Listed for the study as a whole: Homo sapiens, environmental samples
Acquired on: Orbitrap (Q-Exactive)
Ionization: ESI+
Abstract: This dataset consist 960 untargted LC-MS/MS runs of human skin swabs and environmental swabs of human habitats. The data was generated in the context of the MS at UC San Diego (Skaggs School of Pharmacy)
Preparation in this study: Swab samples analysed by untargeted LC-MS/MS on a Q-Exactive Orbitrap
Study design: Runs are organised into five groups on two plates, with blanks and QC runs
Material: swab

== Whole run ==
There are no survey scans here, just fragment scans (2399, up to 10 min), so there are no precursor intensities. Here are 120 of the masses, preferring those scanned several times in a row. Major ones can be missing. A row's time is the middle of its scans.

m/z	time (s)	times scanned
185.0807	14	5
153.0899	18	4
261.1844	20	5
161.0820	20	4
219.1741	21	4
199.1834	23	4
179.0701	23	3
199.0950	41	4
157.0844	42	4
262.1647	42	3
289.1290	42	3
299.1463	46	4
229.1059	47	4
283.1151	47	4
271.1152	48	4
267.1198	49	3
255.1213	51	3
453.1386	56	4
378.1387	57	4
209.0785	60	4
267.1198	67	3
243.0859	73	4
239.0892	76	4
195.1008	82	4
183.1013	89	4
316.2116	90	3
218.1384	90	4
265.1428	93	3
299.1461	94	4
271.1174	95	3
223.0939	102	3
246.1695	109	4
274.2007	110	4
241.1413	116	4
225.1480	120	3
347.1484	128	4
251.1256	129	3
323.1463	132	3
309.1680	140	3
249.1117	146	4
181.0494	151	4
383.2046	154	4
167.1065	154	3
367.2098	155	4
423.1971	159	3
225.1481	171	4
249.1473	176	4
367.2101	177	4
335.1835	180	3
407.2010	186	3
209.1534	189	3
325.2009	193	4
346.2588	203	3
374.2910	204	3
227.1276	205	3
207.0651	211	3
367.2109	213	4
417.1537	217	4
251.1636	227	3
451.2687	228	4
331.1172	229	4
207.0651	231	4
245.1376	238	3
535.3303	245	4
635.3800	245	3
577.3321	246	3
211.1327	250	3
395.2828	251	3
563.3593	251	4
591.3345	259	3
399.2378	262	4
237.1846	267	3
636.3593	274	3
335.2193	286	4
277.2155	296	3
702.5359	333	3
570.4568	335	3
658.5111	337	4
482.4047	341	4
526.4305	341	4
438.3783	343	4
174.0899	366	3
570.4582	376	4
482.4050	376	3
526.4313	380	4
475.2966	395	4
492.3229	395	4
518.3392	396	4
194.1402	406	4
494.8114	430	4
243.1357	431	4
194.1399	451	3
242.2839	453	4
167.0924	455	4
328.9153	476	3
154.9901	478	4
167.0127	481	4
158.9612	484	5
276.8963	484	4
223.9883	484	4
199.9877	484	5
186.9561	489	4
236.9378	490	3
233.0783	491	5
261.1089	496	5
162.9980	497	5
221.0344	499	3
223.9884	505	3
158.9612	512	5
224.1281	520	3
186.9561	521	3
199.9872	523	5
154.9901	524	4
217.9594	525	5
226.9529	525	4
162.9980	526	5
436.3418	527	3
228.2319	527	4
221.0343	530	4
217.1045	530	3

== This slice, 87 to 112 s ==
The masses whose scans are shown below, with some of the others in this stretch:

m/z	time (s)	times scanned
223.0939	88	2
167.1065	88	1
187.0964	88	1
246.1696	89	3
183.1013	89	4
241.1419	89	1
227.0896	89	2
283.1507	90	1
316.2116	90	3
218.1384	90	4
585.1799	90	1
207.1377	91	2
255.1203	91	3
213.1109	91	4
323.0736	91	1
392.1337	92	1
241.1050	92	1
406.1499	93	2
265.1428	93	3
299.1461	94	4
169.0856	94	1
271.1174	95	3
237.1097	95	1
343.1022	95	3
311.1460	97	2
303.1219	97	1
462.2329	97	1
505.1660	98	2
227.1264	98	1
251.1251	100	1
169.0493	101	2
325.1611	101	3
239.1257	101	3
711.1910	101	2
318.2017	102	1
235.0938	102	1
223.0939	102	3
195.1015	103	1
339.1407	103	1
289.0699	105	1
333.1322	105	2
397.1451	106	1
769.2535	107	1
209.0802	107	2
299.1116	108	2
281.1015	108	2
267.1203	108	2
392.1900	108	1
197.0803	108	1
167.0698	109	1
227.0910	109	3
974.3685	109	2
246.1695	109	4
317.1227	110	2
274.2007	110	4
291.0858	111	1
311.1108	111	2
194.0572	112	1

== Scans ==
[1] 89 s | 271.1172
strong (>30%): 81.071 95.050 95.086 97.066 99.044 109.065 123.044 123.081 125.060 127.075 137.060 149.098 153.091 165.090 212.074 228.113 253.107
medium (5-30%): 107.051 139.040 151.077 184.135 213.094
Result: Losses from the precursor: H2O to 253.107, C6H10O4 to 125.060, C6H10O5 to 109.065, C6H8O6 to 95.086. By mass alone: 127.075 C7H11O2+, 125.060 C7H9O2+, 123.044 C7H7O2+, 109.065 C7H9O+, 99.044 C5H7O2+, 95.086 C7H11+, 95.050 C6H7O+, 81.071 C6H9+.

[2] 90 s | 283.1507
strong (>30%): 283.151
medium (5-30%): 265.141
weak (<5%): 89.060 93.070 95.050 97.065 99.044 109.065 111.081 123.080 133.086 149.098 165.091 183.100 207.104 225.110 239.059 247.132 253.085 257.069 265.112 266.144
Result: Best ion formula, uncertain: C13H24NaO5+. This scan alone may not settle the call.
Peaks: 89.060: C4H9O2+; 93.070: C7H9+; 95.050: C6H7O+; 97.065: C6H9O+; 99.044: C5H7O2+; 109.065: C7H9O+; 111.081: C7H11O+; 165.091: C10H13O2+; 183.100: C8H16NaO3+; 225.110: C10H18NaO4+ (loss of C3H6O); 265.141: C13H22NaO4+ (loss of H2O); 283.151: precursor

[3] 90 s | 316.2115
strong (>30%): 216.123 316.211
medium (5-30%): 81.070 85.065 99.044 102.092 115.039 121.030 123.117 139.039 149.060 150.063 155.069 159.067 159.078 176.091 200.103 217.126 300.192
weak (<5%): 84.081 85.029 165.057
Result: Best ion formula, uncertain: C16H30NO5+.
Peaks: 81.070: C6H9+; 84.081: C5H10N+; 85.065: C5H9O+; 99.044: C5H7O2+; 102.092: C5H12NO+; 115.039: C5H7O3+; 123.117: C9H15+; 139.039: C7H7O3+; 149.060: C9H9O2+; 176.091: C7H14NO4+; 216.123: C10H18NO4+; 316.211: precursor
Ranked candidates for C16H29NO5 [M+H]+: COC(=O)CCC(=O)OCCN1C(C)(C)CC(O)CC1(C)C (0.42); not listed (0.58)

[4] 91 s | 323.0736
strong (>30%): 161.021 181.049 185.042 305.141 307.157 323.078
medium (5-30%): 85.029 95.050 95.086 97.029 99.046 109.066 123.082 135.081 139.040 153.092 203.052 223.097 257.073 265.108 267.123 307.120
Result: Tentatively Benzoic acid + 1O, O-Hex, O=C(O)c1ccc(OC2OC(CO)C(O)C(O)C2O)cc1 or a related isomer (C13H16O8, [M+Na]+). Class: Organooxygen compounds.
Peaks: 85.029: C4H5O2+; 95.086: C7H11+; 161.021: C7H6NaO3+; 181.049: C9H9O4+; 185.042: C6H10NaO5+; 203.052: C6H12NaO6+

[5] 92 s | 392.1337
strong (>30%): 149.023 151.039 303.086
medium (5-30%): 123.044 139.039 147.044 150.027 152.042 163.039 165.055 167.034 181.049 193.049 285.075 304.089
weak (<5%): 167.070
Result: C19H22NO8+; most likely C19H18O8 as [M+NH4]+. No structure assigned.
Peaks: 123.044: C7H7O2+; 139.039: C7H7O3+; 147.044: C9H7O2+; 149.023: C8H5O3+; 151.039: C8H7O3+; 163.039: C9H7O3+; 165.055: C9H9O3+; 167.034: C8H7O4+; 167.070: C9H11O3+; 181.049: C9H9O4+; 193.049: C10H9O4+; 285.075: C16H13O5+; 303.086: C16H15O6+ (loss of C3H7NO2)

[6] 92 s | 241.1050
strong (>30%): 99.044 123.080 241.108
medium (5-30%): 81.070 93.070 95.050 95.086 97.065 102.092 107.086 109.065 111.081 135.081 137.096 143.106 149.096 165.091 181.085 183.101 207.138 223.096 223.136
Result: Best ion formula, uncertain: C12H17O5+.
Peaks: 81.070: C6H9+; 93.070: C7H9+; 95.050: C6H7O+; 95.086: C7H11+; 97.065: C6H9O+; 99.044: C5H7O2+; 107.086: C8H11+; 109.065: C7H9O+; 111.081: C7H11O+; 137.096: C9H13O+; 143.106: C8H15O2+ (loss of C4H2O3); 165.091: C10H13O2+ (loss of C2H4O3); 181.085: C10H13O3+ (loss of C2H4O2); 183.101: C10H15O3+ (loss of C2H2O2); 223.096: C12H15O4+ (loss of H2O); 241.108: precursor

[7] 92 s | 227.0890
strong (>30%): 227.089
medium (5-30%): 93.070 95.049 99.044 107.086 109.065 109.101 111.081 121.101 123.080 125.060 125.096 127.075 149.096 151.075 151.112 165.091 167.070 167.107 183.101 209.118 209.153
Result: C9H16NaO5+; most likely C9H16O5 as [M+Na]+. No structure assigned. This ion alone may not settle the call.
Peaks: 93.070: C7H9+; 95.049: C6H7O+; 99.044: C5H7O2+; 107.086: C8H11+; 109.065: C7H9O+; 109.101: C8H13+; 111.081: C7H11O+; 125.060: C7H9O2+; 127.075: C7H11O2+; 151.075: C9H11O2+; 167.070: C9H11O3+; 227.089: precursor

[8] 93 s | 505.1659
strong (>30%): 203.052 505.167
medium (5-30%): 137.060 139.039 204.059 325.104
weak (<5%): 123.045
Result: Tentatively Hovetrichoside A, COc1cc(C(CO)C(OC2OC(CO)C(O)C(O)C2O)c2ccc(O)c(OC)c2)ccc1O or a related isomer (C23H30O11, [M+Na]+). Class: Stilbenes.
Peaks: 137.060: C8H9O2+; 139.039: C7H7O3+; 203.052: C6H12NaO6+; 325.104: C17H18NaO5+; 505.167: precursor

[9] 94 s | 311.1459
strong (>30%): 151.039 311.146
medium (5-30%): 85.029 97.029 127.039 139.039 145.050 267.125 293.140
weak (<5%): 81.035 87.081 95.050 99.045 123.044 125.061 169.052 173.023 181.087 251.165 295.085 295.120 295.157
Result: C14H24NaO6+; most likely C14H24O6 as [M+Na]+. No structure assigned. This scan alone may not settle the call.
Peaks: 85.029: C4H5O2+; 97.029: C5H5O2+; 99.045: C5H7O2+; 123.044: C7H7O2+; 127.039: C6H7O3+; 139.039: C7H7O3+; 145.050: C6H9O4+; 151.039: C8H7O3+; 181.087: C10H13O3+; 311.146: precursor

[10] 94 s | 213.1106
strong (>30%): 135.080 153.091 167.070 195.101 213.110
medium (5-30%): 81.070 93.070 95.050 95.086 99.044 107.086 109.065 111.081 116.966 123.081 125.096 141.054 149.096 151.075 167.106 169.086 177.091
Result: Losses from the precursor: H2O to 195.101, 2 H2O to 177.091, CH2O2 to 167.106, C2H6O to 167.070. By mass alone: 141.054 C7H9O3+, 111.081 C7H11O+, 109.065 C7H9O+, 107.086 C8H11+, 99.044 C5H7O2+, 95.086 C7H11+, 95.050 C6H7O+, 93.070 C7H9+.

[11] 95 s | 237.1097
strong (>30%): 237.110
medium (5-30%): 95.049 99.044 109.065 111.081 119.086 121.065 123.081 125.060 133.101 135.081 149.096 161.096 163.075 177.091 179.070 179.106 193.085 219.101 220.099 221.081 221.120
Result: C11H18NaO4+; most likely C11H18O4 as [M+Na]+. No structure assigned. This scan alone may not settle the call.
Peaks: 95.049: C6H7O+; 99.044: C5H7O2+; 109.065: C7H9O+; 111.081: C7H11O+; 119.086: C9H11+; 121.065: C8H9O+; 125.060: C7H9O2+; 161.096: C11H13O+; 163.075: C10H11O2+; 177.091: C11H13O2+; 179.106: C11H15O2+; 237.110: precursor

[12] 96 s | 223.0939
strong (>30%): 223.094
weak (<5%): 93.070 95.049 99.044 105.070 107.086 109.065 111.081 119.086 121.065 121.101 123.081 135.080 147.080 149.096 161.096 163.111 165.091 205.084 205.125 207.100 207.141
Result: C10H16NaO4+; most likely C10H16O4 as [M+Na]+. No structure assigned.
Peaks: 93.070: C7H9+; 95.049: C6H7O+; 99.044: C5H7O2+; 105.070: C8H9+; 107.086: C8H11+; 109.065: C7H9O+; 111.081: C7H11O+; 119.086: C9H11+; 121.065: C8H9O+; 147.080: C10H11O+; 165.091: C10H13O2+; 205.084: C10H14NaO3+ (loss of H2O); 223.094: precursor

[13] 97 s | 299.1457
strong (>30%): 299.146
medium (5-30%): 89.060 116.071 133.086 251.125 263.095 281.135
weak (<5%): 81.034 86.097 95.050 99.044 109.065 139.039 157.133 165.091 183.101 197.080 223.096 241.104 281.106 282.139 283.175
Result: Losses from the precursor: H2O to 281.135. By mass alone: 116.071 C5H10NO2+, 109.065 C7H9O+, 99.044 C5H7O2+, 95.050 C6H7O+, 89.060 C4H9O2+, 86.097 C5H12N+, 81.034 C5H5O+.

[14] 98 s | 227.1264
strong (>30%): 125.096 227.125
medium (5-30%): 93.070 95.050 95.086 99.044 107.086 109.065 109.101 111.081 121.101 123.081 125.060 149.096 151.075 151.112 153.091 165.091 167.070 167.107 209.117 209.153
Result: Losses from the precursor: C2H4O2 to 167.107. By mass alone: 151.112 C10H15O+, 125.060 C7H9O2+, 111.081 C7H11O+, 109.101 C8H13+, 109.065 C7H9O+, 107.086 C8H11+, 99.044 C5H7O2+, 95.086 C7H11+, 95.050 C6H7O+, 93.070 C7H9+.

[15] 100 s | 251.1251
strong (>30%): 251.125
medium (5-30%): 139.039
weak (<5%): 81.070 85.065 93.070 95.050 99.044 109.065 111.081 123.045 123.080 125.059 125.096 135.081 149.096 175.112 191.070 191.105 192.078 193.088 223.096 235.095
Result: C12H20NaO4+; most likely C12H20O4 as [M+Na]+. No structure assigned.

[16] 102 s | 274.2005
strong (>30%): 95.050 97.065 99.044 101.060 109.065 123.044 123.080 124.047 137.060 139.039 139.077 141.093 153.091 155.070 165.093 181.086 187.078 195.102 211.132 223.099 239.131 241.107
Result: Best ion formula, uncertain: C14H28NO4+. This scan alone may not settle the call.

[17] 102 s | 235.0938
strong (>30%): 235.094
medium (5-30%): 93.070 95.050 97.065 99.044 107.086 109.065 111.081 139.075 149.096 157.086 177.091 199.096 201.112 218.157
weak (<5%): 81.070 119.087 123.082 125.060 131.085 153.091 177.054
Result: The ion is C11H16NaO4+. This scan alone may not settle the call.
Peaks: 81.070: C6H9+; 93.070: C7H9+; 95.050: C6H7O+; 97.065: C6H9O+; 99.044: C5H7O2+; 107.086: C8H11+; 109.065: C7H9O+; 111.081: C7H11O+; 125.060: C7H9O2+; 131.085: C10H11+; 139.075: C8H11O2+ (loss of C3H5NaO2); 157.086: C8H13O3+ (loss of C3H3NaO); 177.091: C11H13O2+; 199.096: C10H15O4+ (loss of CHNa); 235.094: precursor

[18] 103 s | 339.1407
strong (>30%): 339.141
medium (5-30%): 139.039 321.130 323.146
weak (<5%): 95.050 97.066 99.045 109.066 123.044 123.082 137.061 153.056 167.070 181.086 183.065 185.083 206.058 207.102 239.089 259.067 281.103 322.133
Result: Best ion formula, uncertain: C15H24NaO7+. This scan alone may not settle the call.

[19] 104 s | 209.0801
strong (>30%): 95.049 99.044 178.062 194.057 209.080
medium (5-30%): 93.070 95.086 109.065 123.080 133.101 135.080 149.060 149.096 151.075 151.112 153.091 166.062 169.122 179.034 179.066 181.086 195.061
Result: C11H13O4+; most likely C11H12O4 as [M+H]+. No structure assigned.
Peaks: 93.070: C7H9+; 95.049: C6H7O+; 95.086: C7H11+; 99.044: C5H7O2+; 109.065: C7H9O+; 149.060: C9H9O2+ (loss of C2H4O2); 151.075: C9H11O2+ (loss of C2H2O2); 166.062: C9H10O3+•; 178.062: C10H10O3+•; 179.034: C9H7O4+ (loss of C2H6); 181.086: C10H13O3+ (loss of CO); 194.057: C10H10O4+•; 209.080: precursor
Ranked candidates for C11H12O4 [M+H]+: 4,6,7-trimethoxy-1-benzofuran, COc1cc(OC)c2ccoc2c1OC (0.21); 4,5,7-trimethoxy-2-benzofuran, COc1cc(OC)c2cocc2c1OC (0.04); 4,5,6-trimethoxy-1-benzofuran, COc1cc2occc2c(OC)c1OC (0.04); not listed (0.71)

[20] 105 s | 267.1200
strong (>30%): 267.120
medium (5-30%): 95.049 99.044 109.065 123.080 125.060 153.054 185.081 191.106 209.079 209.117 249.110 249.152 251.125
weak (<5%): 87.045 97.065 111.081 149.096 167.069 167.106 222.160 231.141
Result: Best ion formula, uncertain: C12H20NaO5+.
Peaks: 87.045: C4H7O2+; 95.049: C6H7O+; 97.065: C6H9O+; 99.044: C5H7O2+; 109.065: C7H9O+; 111.081: C7H11O+; 125.060: C7H9O2+; 153.054: C8H9O3+; 167.069: C9H11O3+; 167.106: C10H15O2+; 185.081: C9H13O4+ (loss of C3H7NaO); 191.106: C12H15O2+; 209.079: C9H14NaO4+ (loss of C3H6O); 209.117: C12H17O3+; 249.110: C12H18NaO4+ (loss of H2O); 267.120: precursor

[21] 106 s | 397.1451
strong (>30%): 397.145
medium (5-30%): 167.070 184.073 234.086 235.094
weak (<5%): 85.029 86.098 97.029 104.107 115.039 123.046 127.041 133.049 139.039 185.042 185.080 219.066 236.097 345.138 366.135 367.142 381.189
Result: Losses from the precursor: C6H10O5 to 235.094. By mass alone: 139.039 C7H7O3+, 115.039 C5H7O3+, 104.107 C5H14NO+, 97.029 C5H5O2+, 85.029 C4H5O2+.

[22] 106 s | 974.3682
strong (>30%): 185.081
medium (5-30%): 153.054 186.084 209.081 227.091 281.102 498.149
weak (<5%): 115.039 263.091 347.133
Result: Best ion formula, uncertain: C40H64NO26+.
Peaks: 115.039: C5H7O3+; 153.054: C8H9O3+; 185.081: C9H13O4+; 209.081: C11H13O4+; 227.091: C11H15O5+; 263.091: C14H15O5+; 281.102: C14H17O6+; 347.133: C15H23O9+; 498.149: C36H20NO2+

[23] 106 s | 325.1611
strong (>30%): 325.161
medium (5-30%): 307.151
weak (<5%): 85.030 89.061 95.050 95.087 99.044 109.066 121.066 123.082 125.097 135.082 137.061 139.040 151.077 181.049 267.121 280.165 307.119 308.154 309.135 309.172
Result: C15H26NaO6+; most likely C15H26O6 as [M+Na]+. No structure assigned.

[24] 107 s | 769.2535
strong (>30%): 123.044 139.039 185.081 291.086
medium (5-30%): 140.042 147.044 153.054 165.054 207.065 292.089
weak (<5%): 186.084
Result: Best ion formula, uncertain: C35H45O19+.
Peaks: 123.044: C7H7O2+; 139.039: C7H7O3+; 147.044: C9H7O2+; 153.054: C8H9O3+; 165.054: C9H9O3+; 185.081: C9H13O4+; 207.065: C11H11O4+; 291.086: C15H15O6+

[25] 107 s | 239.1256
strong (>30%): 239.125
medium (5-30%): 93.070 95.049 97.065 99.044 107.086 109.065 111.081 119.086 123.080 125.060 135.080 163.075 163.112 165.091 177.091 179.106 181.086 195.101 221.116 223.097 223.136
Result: Best ion formula, uncertain: C11H20NaO4+. This scan alone may not settle the call.
Peaks: 93.070: C7H9+; 95.049: C6H7O+; 97.065: C6H9O+; 99.044: C5H7O2+; 107.086: C8H11+; 109.065: C7H9O+; 111.081: C7H11O+; 119.086: C9H11+; 125.060: C7H9O2+; 163.112: C11H15O+; 165.091: C10H13O2+; 179.106: C11H15O2+; 239.125: precursor

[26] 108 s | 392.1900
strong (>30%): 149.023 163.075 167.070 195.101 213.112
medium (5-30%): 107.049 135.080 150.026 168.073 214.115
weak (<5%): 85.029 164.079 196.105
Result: Tentatively Dihydrosyringin, COc1cc(CCCO)cc(OC)c1OC1OC(CO)C(O)C(O)C1O or a related isomer (C17H26O9, [M+NH4]+). Class: Organooxygen compounds.
Peaks: 85.029: C4H5O2+; 107.049: C7H7O+; 149.023: C8H5O3+; 163.075: C10H11O2+; 167.070: C9H11O3+; 195.101: C11H15O3+; 213.112: C11H17O4+

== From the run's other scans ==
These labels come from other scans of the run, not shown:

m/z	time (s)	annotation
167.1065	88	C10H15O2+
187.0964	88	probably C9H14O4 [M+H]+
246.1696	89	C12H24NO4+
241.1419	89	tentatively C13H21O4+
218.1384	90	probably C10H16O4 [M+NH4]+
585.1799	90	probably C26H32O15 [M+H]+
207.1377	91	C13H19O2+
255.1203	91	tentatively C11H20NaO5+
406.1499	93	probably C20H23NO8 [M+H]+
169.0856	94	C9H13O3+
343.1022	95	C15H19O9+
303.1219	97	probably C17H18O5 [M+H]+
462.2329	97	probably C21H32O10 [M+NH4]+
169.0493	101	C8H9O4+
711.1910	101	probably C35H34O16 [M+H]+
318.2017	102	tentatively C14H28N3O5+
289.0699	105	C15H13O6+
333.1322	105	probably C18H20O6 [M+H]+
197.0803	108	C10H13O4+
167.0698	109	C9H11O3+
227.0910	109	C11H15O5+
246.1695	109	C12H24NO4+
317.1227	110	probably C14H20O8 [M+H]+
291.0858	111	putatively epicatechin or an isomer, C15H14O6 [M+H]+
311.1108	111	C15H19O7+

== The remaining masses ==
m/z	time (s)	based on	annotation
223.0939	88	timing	probably [M+Na]+ of the molecule that gives 218.1384 (C10H16O4)
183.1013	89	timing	probably [M+H-H2O]+ of the molecule that gives 218.1384 (C10H16O4)
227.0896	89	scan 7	probably C9H16O5 [M+Na]+
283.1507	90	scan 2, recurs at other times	tentatively C13H24NaO5+ (perhaps background, or a peak's tail)
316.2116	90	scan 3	tentatively C16H30NO5+
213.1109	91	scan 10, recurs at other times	unassigned (perhaps background, or a peak's tail)
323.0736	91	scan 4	tentatively Benzoic acid + 1O, O-Hex or an isomer, C13H16O8 [M+Na]+
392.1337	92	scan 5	probably C19H18O8 [M+NH4]+
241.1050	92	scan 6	tentatively C12H17O5+
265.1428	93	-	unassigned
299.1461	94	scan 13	unassigned
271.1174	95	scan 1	unassigned
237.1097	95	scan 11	probably C11H18O4 [M+Na]+
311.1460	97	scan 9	probably C14H24O6 [M+Na]+
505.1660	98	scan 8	tentatively Hovetrichoside A or an isomer, C23H30O11 [M+Na]+
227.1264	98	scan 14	unassigned
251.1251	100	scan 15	probably C12H20O4 [M+Na]+
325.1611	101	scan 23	probably C15H26O6 [M+Na]+
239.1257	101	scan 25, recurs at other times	tentatively C11H20NaO4+ (perhaps background, or a peak's tail)
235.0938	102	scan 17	probably C11H16NaO4+
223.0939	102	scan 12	probably C10H16O4 [M+Na]+
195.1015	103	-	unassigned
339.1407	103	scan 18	tentatively C15H24NaO7+
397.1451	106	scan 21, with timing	probably [M+Na]+ of the molecule that gives 392.1900 (tentatively Dihydrosyringin or an isomer)
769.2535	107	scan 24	tentatively C35H45O19+
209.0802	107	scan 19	probably C11H12O4 [M+H]+
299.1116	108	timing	probably [M+H-H2O]+ of the molecule that gives 317.1227 (C14H20O8)
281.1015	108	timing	probably [M+H-2H2O]+ of the molecule that gives 317.1227 (C14H20O8)
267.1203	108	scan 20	tentatively C12H20NaO5+
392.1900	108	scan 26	tentatively Dihydrosyringin or an isomer, C17H26O9 [M+NH4]+
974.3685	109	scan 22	tentatively C40H64NO26+
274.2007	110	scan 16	tentatively C14H28NO4+
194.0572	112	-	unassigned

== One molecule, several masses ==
- At 90 s, 3 masses probably come from one molecule, C10H16O4: 218.1384 [M+NH4]+, 223.0939 [M+Na]+ and 183.1013 [M+H-H2O]+.
- At 108 s, 2 masses probably come from one molecule, tentatively Dihydrosyringin or an isomer (C17H26O9): 392.1900 [M+NH4]+ and 397.1451 [M+Na]+.
- At 110 s, 3 masses probably come from one molecule, C14H20O8: 317.1227 [M+H]+, 299.1116 [M+H-H2O]+ and 281.1015 [M+H-2H2O]+.